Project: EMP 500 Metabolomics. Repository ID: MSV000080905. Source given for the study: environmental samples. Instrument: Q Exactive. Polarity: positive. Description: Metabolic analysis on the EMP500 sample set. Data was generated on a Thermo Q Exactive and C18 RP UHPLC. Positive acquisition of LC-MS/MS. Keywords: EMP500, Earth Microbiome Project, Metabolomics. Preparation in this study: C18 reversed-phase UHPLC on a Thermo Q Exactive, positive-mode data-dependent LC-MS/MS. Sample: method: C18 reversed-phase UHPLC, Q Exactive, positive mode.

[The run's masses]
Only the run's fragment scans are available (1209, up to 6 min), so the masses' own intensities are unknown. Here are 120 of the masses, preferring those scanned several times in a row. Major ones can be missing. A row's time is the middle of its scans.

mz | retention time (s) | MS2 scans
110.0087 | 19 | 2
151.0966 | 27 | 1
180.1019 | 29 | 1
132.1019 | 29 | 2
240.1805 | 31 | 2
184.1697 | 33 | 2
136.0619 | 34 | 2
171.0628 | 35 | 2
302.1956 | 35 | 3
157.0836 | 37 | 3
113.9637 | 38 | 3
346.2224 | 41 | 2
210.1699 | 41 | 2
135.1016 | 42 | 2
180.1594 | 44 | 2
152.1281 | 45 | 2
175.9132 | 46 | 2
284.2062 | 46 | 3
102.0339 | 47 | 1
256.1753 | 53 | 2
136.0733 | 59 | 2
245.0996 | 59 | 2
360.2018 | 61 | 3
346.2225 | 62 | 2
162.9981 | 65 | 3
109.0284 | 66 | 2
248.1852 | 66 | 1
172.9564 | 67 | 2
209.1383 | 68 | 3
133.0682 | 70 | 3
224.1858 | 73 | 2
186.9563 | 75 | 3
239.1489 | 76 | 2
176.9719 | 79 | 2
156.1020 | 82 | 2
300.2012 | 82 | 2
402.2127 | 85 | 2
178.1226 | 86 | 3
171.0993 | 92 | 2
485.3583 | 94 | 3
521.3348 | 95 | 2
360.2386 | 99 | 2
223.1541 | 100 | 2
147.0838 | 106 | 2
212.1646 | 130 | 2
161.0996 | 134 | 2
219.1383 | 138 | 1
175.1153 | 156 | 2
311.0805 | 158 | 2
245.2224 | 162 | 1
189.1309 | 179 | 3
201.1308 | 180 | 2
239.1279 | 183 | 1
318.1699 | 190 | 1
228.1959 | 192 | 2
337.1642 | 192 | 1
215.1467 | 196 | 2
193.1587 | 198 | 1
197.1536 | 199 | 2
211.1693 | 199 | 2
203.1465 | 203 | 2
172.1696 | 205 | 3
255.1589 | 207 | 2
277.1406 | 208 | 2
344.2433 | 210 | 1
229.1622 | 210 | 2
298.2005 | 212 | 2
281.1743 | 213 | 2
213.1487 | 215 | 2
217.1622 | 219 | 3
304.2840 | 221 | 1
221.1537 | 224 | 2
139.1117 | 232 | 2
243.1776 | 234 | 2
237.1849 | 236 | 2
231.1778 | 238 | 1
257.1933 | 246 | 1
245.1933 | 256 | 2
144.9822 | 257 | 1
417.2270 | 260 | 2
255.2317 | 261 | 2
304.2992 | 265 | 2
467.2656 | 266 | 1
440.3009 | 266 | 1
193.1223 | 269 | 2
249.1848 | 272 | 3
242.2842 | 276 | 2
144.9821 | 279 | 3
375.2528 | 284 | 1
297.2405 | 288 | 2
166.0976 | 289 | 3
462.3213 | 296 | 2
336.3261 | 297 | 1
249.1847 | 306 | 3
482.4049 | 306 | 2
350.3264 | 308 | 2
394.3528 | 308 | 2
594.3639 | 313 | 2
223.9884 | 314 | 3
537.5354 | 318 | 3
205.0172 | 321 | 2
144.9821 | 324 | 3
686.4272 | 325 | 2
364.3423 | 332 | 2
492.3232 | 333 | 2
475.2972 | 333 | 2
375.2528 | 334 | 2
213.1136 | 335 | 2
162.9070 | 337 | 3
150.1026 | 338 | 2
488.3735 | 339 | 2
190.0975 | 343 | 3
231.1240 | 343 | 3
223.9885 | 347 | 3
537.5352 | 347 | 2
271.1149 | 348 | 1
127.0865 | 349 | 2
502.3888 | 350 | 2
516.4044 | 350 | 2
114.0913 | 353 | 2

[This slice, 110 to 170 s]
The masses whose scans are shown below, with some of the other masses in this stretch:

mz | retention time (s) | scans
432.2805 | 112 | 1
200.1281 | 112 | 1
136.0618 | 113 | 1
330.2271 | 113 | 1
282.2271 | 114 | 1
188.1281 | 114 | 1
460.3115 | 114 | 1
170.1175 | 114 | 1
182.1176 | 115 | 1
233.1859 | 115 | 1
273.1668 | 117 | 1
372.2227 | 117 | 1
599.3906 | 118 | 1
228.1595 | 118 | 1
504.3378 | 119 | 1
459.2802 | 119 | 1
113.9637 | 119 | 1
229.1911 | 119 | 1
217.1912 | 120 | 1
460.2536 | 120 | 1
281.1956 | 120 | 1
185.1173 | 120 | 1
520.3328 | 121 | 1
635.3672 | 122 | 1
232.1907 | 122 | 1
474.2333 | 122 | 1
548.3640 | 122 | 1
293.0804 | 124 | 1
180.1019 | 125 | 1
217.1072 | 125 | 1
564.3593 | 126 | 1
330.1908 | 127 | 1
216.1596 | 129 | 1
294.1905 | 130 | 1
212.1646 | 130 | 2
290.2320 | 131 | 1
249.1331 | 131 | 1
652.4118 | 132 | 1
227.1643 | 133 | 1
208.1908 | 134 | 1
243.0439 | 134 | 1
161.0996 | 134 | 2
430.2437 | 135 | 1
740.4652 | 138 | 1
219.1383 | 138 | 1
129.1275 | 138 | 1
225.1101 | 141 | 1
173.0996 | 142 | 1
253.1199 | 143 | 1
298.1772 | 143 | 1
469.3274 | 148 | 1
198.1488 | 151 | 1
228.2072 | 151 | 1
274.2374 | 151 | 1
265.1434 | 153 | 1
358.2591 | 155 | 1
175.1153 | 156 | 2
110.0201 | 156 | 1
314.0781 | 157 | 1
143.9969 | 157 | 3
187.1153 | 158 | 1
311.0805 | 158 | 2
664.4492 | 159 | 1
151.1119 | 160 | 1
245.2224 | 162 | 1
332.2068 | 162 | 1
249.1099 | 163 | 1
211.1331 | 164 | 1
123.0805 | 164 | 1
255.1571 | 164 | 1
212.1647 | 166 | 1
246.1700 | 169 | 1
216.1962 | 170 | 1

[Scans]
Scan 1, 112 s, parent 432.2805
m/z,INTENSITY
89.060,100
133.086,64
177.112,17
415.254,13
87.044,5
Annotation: [M+NH4]+ of C18H38O10, probably Nonaethylene glycol, OCCOCCOCCOCCOCCOCCOCCOCCOCCO. Estimated probability 0.88. Class: Organooxygen compounds.
Peak formulas, by exact mass: 87.044: C4H7O2+ | 89.060: C4H9O2+ from *CCOCCO | 133.086: C6H13O3+ from *CCOCCOCCO | 177.112: C8H17O4+ from *CCOCCOCCOCCO | 415.254: C18H39O10+ (loss of NH3)
Structure candidates for C18H38O10 [M+NH4]+, most likely first: Nonaethylene glycol, OCCOCCOCCOCCOCCOCCOCCOCCOCCO (0.88) | none of these (0.12)

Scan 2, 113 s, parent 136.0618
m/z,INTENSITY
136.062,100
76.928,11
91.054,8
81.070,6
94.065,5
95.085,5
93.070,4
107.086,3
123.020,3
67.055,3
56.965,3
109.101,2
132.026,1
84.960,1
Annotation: Tentative composition C5H6N5+. This scan alone may not settle the call.

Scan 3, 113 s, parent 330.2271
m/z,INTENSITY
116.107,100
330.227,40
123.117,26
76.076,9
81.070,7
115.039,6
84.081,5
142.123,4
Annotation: C17H32NO5+; most likely C17H31NO5 as [M+H]+. No structure assigned. Estimated probability 0.97. Class: Fatty Acyls.
Peak formulas, by exact mass: 76.076: C3H10NO+ | 81.070: C6H9+ | 84.081: C5H10N+ | 115.039: C5H7O3+ | 116.107: C6H14NO+ | 123.117: C9H15+ | 142.123: C8H16NO+ | 330.227: precursor
Structure candidates for C17H31NO5 [M+H]+, most likely first: COCCN1C(C)(C)CC(OC(=O)CCCC(=O)O)CC1(C)C (in silico) (0.09) | COCCN1C(C)(C)CC(OC(=O)CCC(=O)OC)CC1(C)C (in silico) (0.06) | none of these (0.85)

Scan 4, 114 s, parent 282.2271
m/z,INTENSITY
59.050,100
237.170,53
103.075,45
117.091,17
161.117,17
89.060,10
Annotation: Tentative composition C13H32NO5+. Estimated probability 0.70.
Peak formulas, by exact mass: 59.050: C3H7O+ | 89.060: C4H9O2+ | 103.075: C5H11O2+ | 117.091: C6H13O2+ | 237.170: C11H25O5+ (loss of C2H7N)

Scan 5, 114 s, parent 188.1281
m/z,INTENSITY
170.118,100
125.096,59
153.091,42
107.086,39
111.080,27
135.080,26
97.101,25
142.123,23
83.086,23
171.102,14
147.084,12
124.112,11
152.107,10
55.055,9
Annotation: Tentatively 9-amino-9-oxononanoic acid, NC(=O)CCCCCCCC(=O)O (C9H17NO3, [M+H]+). Estimated probability 0.52. Class: Fatty Acyls.
Peak formulas, by exact mass: 55.055: C4H7+ | 83.086: C6H11+ | 97.101: C7H13+ (loss of C2H5NO3) | 107.086: C8H11+ | 111.080: C7H11O+ (loss of C2H7NO2) | 124.112: C8H14N+ (loss of CH2O2 + H2O) | 125.096: C8H13O+ (loss of CH5NO2) | 135.080: C9H11O+ (loss of 2 H2O + NH3) | 142.123: C8H16NO+ (loss of CH2O2) | 152.107: C9H14NO+ (loss of 2 H2O) | 153.091: C9H13O2+ (loss of H2O + NH3) | 170.118: C9H16NO2+ (loss of H2O) | 171.102: C9H15O3+ (loss of NH3)
Structure candidates for C9H17NO3 [M+H]+, most likely first: 9-amino-9-oxononanoic acid, NC(=O)CCCCCCCC(=O)O (0.52) | 8-amino-7-oxononanoic acid, CC(N)C(=O)CCCCCC(=O)O (0.07) | 8-amino-2-methyl-8-oxooctanoic acid, CC(CCCCCC(N)=O)C(=O)O (0.05) | none of these (0.36)

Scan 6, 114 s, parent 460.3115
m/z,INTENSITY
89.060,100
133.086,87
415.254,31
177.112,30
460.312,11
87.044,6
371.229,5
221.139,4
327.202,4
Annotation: Tentatively PEG-10EO, CCOCCOCCOCCOCCOCCOCCOCCOCCOCCO (C20H42O10, [M+NH4]+). Estimated probability 0.55.
Peak formulas, by exact mass: 87.044: C4H7O2+ | 89.060: C4H9O2+ | 133.086: C6H13O3+ | 177.112: C8H17O4+ | 221.139: C10H21O5+ | 327.202: C14H31O8+ | 371.229: C16H35O9+ (loss of C4H11NO) | 415.254: C18H39O10+ (loss of C2H7N) | 460.312: precursor
Structure candidates for C20H42O10 [M+NH4]+, most likely first: PEG-10EO, CCOCCOCCOCCOCCOCCOCCOCCOCCOCCO (0.55) | none of these (0.45)

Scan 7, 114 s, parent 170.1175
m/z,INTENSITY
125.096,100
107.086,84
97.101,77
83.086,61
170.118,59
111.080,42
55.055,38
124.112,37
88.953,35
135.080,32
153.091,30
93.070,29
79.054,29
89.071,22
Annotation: Elutes with scan 5, and together they fit one molecule, C9H17NO3, as [M+H]+ there and [M+H-H2O]+ here. So this ion is probably C9H16NO2+.
Peak formulas, by exact mass: 55.055: C4H7+ | 79.054: C6H7+ (loss of C3H9NO2) | 83.086: C6H11+ (loss of C3H5NO2) | 93.070: C7H9+ (loss of C2H7NO2) | 97.101: C7H13+ (loss of C2H3NO2) | 107.086: C8H11+ (loss of CH5NO2) | 111.080: C7H11O+ (loss of C2H5NO) | 124.112: C8H14N+ (loss of CH2O2) | 125.096: C8H13O+ (loss of CH3NO) | 135.080: C9H11O+ (loss of H2O + NH3) | 153.091: C9H13O2+ (loss of NH3) | 170.118: precursor

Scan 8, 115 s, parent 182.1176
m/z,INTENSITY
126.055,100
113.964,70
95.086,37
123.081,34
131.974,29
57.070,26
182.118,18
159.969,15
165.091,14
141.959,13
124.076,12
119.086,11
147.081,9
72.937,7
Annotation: C10H16NO2+; most likely C10H15NO2 as [M+H]+. No structure assigned. Estimated probability 0.85.
Peak formulas, by exact mass: 57.070: C4H9+ | 95.086: C7H11+ (loss of C3H5NO2) | 119.086: C9H11+ (loss of CH5NO2) | 123.081: C8H11O+ (loss of C2H5NO) | 124.076: C7H10NO+ (loss of C3H6O) | 126.055: C6H8NO2+ (loss of C4H8) | 147.081: C10H11O+ (loss of H2O + NH3) | 165.091: C10H13O2+ (loss of NH3) | 182.118: precursor

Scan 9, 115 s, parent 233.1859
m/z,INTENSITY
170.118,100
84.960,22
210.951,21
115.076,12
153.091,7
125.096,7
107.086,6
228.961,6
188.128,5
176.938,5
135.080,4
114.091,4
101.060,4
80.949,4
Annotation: C11H25N2O3+; most likely C11H21NO3 as [M+NH4]+. No structure assigned. Estimated probability 0.84.
Peak formulas, by exact mass: 101.060: C5H9O2+ | 107.086: C8H11+ | 114.091: C6H12NO+ | 115.076: C6H11O2+ | 125.096: C8H13O+ | 170.118: C9H16NO2+ | 188.128: C9H18NO3+ (loss of C2H7N)
Structure candidates for C11H21NO3 [M+NH4]+, most likely first: ethyl 9-amino-9-oxononanoate, CCOC(=O)CCCCCCCC(N)=O (0.41) | CN(C)C(=O)CCCCCCCC(=O)O (in silico) (0.03) | none of these (0.56)

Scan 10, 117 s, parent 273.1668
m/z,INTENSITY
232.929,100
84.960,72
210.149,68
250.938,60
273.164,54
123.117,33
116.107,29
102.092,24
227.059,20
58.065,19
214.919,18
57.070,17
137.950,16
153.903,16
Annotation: Fragments with one fitting formula: 123.117 C9H15+, 58.065 C3H8N+, 57.070 C4H9+.

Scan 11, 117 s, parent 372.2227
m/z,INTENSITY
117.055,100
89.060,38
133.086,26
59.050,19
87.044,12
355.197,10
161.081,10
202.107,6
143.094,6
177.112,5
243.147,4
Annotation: [M+NH4]+ of C15H30O9, probably COC(=O)COCCOCCOCCOCCOCCOCCO. Estimated probability 0.72.
Peak formulas, by exact mass: 59.050: C3H7O+ | 87.044: C4H7O2+ | 89.060: C4H9O2+ from *CCOCCO | 117.055: C5H9O3+ | 133.086: C6H13O3+ from *CCOCCOCCO | 161.081: C7H13O4+ | 177.112: C8H17O4+ from *CCOCCOCCOCCO | 202.107: C9H16NO4+ | 355.197: C15H31O9+ (loss of NH3)
Structure candidates for C15H30O9 [M+NH4]+, most likely first: COC(=O)COCCOCCOCCOCCOCCOCCO (0.72) | O=C(O)CCOCCOCCOCCOCCOCCOCCO (0.05) | none of these (0.23)

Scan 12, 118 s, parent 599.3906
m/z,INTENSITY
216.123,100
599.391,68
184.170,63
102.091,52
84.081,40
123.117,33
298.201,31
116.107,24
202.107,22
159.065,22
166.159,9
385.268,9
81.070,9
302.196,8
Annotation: Tentative composition C31H55N2O9+. Estimated probability 0.67.
Peak formulas, by exact mass: 81.070: C6H9+ | 84.081: C5H10N+ | 102.091: C5H12NO+ | 116.107: C6H14NO+ | 123.117: C9H15+ | 159.065: C7H11O4+ | 166.159: C11H20N+ | 184.170: C11H22NO+ | 202.107: C9H16NO4+ | 216.123: C10H18NO4+ | 298.201: C16H28NO4+ | 302.196: C15H28NO5+ | 385.268: C20H37N2O5+ | 599.391: precursor

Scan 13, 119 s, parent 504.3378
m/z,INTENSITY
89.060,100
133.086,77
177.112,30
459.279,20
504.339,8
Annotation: Tentatively CCOCCOCCOCCOCCOCCOCCOCCOCCOCCOCCO (C22H46O11, [M+NH4]+). Estimated probability 0.64.
Peak formulas, by exact mass: 89.060: C4H9O2+ | 133.086: C6H13O3+ | 177.112: C8H17O4+ | 459.279: C20H43O11+ (loss of C2H7N) | 504.339: precursor
Structure candidates for C22H46O11 [M+NH4]+, most likely first: CCOCCOCCOCCOCCOCCOCCOCCOCCOCCOCCO (0.64) | OCCOCCOCCOCCOCCCCOCCOCCOCCOCCOCCO (0.03) | none of these (0.33)

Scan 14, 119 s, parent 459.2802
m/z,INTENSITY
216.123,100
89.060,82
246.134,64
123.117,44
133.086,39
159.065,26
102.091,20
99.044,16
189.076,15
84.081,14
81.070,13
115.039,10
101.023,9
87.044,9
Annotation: Fragments with one fitting formula: 133.086 C6H13O3+, 123.117 C9H15+, 115.039 C5H7O3+, 101.023 C4H5O3+, 89.060 C4H9O2+, 87.044 C4H7O2+, 84.081 C5H10N+, 81.070 C6H9+.

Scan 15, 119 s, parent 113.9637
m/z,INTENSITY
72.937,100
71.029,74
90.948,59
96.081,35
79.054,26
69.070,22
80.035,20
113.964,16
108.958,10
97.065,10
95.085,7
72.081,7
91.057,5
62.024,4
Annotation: Probably not a sample metabolite as such: iron adduct ion, FeC2H4NO+. This scan alone may not settle the call. Estimated probability 0.95.

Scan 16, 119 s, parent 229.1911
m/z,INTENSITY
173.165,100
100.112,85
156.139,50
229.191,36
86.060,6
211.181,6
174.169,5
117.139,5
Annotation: [M+H]+ of C12H24N2O2, probably N-[6-(propanoylamino)hexyl]propanamide, CCC(=O)NCCCCCCNC(=O)CC. Estimated probability 0.74. Class: Carboxylic acids and derivatives.
Peak formulas, by exact mass: 86.060: C4H8NO+ from *CNC(=O)CC | 100.112: C6H14N+ | 117.139: C6H17N2+ | 156.139: C9H18NO+ from *CCCCCCNC(=O)CC | 173.165: C9H21N2O+ from *NCCCCCCNC(=O)CC | 211.181: C12H23N2O+ (loss of H2O) | 229.191: precursor
Structure candidates for C12H24N2O2 [M+H]+, most likely first: N-[6-(propanoylamino)hexyl]propanamide, CCC(=O)NCCCCCCNC(=O)CC (0.74) | none of these (0.26)

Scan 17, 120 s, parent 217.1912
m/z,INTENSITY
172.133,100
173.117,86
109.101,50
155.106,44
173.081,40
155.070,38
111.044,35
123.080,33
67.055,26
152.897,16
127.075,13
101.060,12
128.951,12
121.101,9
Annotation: Precursor loses C2H7N to 172.133. Fragments with one fitting formula: 109.101 C8H13+, 67.055 C5H7+.

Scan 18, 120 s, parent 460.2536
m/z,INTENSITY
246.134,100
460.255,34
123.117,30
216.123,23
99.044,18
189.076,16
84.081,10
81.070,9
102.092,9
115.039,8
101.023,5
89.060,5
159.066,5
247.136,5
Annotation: Tentative composition C22H38NO9+. Estimated probability 0.87.
Peak formulas, by exact mass: 81.070: C6H9+ | 84.081: C5H10N+ | 89.060: C4H9O2+ | 99.044: C5H7O2+ | 101.023: C4H5O3+ | 102.092: C5H12NO+ | 115.039: C5H7O3+ | 123.117: C9H15+ | 159.066: C7H11O4+ | 189.076: C8H13O5+ | 216.123: C10H18NO4+ | 246.134: C11H20NO5+ | 460.255: precursor

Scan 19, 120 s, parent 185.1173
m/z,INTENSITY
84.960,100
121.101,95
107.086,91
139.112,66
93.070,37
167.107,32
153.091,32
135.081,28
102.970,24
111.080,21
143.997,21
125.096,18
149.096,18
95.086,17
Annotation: C10H17O3+; most likely C10H16O3 as [M+H]+. No structure assigned. Estimated probability 0.78.
Peak formulas, by exact mass: 93.070: C7H9+ (loss of C3H8O3) | 95.086: C7H11+ (loss of C3H6O3) | 107.086: C8H11+ (loss of C2H6O3) | 111.080: C7H11O+ (loss of C3H6O2) | 121.101: C9H13+ (loss of CH2O2 + H2O) | 125.096: C8H13O+ (loss of C2H4O2) | 135.081: C9H11O+ | 139.112: C9H15O+ (loss of CH2O2) | 149.096: C10H13O+ (loss of 2 H2O) | 153.091: C9H13O2+ (loss of CH4O) | 167.107: C10H15O2+ (loss of H2O)

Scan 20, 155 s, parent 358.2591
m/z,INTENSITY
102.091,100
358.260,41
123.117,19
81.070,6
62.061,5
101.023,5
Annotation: Tentative composition C19H36NO5+. Estimated probability 0.61.
Peak formulas, by exact mass: 62.061: C2H8NO+ | 81.070: C6H9+ | 101.023: C4H5O3+ | 102.091: C5H12NO+ | 123.117: C9H15+ | 358.260: precursor
Structure candidates for C19H35NO5 [M+H]+, most likely first: CCCCOC(=O)CCC(=O)OC1CC(C)(C)N(CCO)C(C)(C)C1 (in silico) (0.12) | none of these (0.88)

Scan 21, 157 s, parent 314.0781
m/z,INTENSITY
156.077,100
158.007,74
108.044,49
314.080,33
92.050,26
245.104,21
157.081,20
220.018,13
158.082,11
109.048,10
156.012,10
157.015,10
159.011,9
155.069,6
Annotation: Fragments with one fitting formula: 158.082 C7H12NO3+, 92.050 C6H6N+.

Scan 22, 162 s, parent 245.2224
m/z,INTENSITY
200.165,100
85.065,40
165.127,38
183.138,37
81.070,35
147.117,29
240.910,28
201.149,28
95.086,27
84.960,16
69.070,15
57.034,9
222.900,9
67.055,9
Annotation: Precursor loses C2H7N to 200.165. Fragments with one fitting formula: 95.086 C7H11+, 85.065 C5H9O+, 81.070 C6H9+, 69.070 C5H9+, 67.055 C5H7+, 57.034 C3H5O+.

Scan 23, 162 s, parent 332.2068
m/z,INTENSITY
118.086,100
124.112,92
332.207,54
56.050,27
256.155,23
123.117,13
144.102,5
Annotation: C16H30NO6+; most likely C16H29NO6 as [M+H]+. No structure assigned. Estimated probability 0.84.
Peak formulas, by exact mass: 56.050: C3H6N+ | 118.086: C5H12NO2+ | 123.117: C9H15+ | 124.112: C8H14N+ | 144.102: C7H14NO2+ | 256.155: C13H22NO4+ (loss of C3H8O2) | 332.207: precursor

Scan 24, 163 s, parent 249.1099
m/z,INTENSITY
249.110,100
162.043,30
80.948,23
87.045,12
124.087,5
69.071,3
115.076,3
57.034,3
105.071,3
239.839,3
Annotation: Tentative composition C12H18NaO4+. Another ion of the same compound would help confirm this.

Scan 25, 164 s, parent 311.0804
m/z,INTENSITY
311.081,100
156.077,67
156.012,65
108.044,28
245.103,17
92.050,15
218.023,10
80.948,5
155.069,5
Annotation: Sulfadimethoxine, C12H14N4O4S, [M+H]+, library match (level 2). SMILES COc1cc(NS(=O)(=O)c2ccc(N)cc2)nc(OC)n1 A positional isomer or stereoisomer could give the same spectrum.
Peak formulas, by exact mass: 92.050: C6H6N+ from *c1ccc(N)cc1 | 108.044: C6H6NO+ | 156.012: C6H6NO2S+ from *S(=O)(=O)c1ccc(N)cc1 | 156.077: C6H10N3O2+ from *Nc1cc(OC)nc(OC)n1 | 218.023: C6H8N3O4S+ from *S(=O)(=O)Nc1cc(OC)nc(OC)n1 | 245.103: C12H13N4O2+ (loss of H2O2S) | 311.081: precursor

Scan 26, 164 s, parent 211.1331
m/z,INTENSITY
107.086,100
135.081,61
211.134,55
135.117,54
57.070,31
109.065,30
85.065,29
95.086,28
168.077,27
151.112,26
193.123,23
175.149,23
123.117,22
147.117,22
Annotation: The ion is C12H19O3+. Estimated probability 1.00.
Peak formulas, by exact mass: 57.070: C4H9+ | 85.065: C5H9O+ | 95.086: C7H11+ | 107.086: C8H11+ | 109.065: C7H9O+ | 123.117: C9H15+ (loss of C3H4O3) | 135.081: C9H11O+ (loss of C3H8O2) | 135.117: C10H15+ (loss of C2H4O3) | 147.117: C11H15+ (loss of CH2O2 + H2O) | 151.112: C10H15O+ (loss of C2H4O2) | 193.123: C12H17O2+ (loss of H2O) | 211.134: precursor

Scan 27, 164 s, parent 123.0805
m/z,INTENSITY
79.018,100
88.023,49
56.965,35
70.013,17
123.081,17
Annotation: C8H11O+; most likely C8H10O as [M+H]+. No structure assigned.

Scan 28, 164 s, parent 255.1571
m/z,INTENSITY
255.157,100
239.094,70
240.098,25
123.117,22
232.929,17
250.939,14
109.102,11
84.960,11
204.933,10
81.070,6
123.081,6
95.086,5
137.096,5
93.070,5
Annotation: Unknown.

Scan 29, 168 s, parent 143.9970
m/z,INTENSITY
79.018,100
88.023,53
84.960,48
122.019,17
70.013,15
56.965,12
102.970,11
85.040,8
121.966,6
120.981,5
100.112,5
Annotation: Fragments with one fitting formula: 79.018 C5H3O+.

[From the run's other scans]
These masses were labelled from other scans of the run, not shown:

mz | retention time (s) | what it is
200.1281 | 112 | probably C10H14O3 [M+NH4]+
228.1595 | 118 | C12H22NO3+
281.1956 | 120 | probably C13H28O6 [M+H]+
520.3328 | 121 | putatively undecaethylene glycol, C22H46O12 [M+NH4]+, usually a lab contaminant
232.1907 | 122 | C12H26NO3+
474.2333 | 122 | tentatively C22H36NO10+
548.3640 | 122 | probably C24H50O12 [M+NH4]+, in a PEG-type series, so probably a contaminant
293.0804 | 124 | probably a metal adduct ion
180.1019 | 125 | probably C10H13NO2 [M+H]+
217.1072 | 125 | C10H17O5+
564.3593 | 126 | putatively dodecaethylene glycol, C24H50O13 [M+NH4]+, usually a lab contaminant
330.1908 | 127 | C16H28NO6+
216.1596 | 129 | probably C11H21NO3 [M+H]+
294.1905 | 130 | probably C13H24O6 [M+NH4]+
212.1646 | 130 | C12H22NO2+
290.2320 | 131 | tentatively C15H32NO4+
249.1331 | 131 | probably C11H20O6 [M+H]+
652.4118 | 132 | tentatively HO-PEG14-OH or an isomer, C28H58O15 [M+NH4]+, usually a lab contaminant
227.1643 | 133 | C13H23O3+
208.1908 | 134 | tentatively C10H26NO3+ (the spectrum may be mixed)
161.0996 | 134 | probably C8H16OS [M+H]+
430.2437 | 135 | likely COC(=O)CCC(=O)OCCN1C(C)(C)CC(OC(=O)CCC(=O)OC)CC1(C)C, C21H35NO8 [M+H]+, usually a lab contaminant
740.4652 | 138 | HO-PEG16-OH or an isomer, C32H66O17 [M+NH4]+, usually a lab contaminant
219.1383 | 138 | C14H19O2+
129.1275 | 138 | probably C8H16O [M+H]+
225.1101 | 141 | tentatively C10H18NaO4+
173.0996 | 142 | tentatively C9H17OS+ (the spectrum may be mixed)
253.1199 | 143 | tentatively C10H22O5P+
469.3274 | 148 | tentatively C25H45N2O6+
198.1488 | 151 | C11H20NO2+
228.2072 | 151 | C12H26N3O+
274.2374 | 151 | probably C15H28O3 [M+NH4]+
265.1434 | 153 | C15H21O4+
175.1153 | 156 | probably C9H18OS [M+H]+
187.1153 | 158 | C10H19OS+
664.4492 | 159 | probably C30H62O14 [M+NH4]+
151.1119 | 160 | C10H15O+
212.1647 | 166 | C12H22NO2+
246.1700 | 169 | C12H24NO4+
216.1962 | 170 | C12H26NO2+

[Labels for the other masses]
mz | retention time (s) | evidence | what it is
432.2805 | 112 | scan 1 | likely Nonaethylene glycol, C18H38O10 [M+NH4]+, usually a lab contaminant
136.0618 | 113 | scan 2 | tentatively C5H6N5+
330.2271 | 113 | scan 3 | probably C17H31NO5 [M+H]+
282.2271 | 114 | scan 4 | tentatively C13H32NO5+
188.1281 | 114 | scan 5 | tentatively 9-amino-9-oxononanoic acid, C9H17NO3 [M+H]+
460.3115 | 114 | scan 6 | tentatively PEG-10EO, C20H42O10 [M+NH4]+, usually a lab contaminant
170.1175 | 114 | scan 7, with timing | probably [M+H-H2O]+ of the molecule that gives 188.1281 (tentatively 9-amino-9-oxononanoic acid)
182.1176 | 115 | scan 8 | probably C10H15NO2 [M+H]+
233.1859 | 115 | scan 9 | probably C11H21NO3 [M+NH4]+
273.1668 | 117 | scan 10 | unknown
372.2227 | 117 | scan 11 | likely COC(=O)COCCOCCOCCOCCOCCOCCO, C15H30O9 [M+NH4]+, usually a lab contaminant
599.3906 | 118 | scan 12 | tentatively C31H55N2O9+
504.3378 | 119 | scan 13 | tentatively CCOCCOCCOCCOCCOCCOCCOCCOCCOCCOCCO, C22H46O11 [M+NH4]+, usually a lab contaminant
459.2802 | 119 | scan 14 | unknown
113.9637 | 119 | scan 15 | probably an iron adduct ion
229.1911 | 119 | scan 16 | likely N-[6-(propanoylamino)hexyl]propanamide, C12H24N2O2 [M+H]+
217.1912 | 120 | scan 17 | unknown
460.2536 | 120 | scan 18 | tentatively C22H38NO9+
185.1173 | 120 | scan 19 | probably C10H16O3 [M+H]+
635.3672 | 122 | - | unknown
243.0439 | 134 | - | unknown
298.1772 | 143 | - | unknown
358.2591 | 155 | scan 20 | tentatively C19H36NO5+
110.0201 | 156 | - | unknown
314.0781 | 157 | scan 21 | unknown
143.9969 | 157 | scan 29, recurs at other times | unknown (perhaps background, or a peak's tail)
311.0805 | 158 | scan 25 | putatively Sulfadimethoxine, C12H14N4O4S [M+H]+, often an added standard
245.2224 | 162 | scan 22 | unknown
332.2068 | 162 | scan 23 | probably C16H29NO6 [M+H]+
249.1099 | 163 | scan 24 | tentatively C12H18NaO4+
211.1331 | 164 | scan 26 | C12H19O3+
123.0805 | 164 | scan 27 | probably C8H10O [M+H]+
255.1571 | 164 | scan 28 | unknown

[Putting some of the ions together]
- At 114 s, 2 masses probably come from one molecule, tentatively 9-amino-9-oxononanoic acid (C9H17NO3): 188.1281 [M+H]+ and 170.1175 [M+H-H2O]+.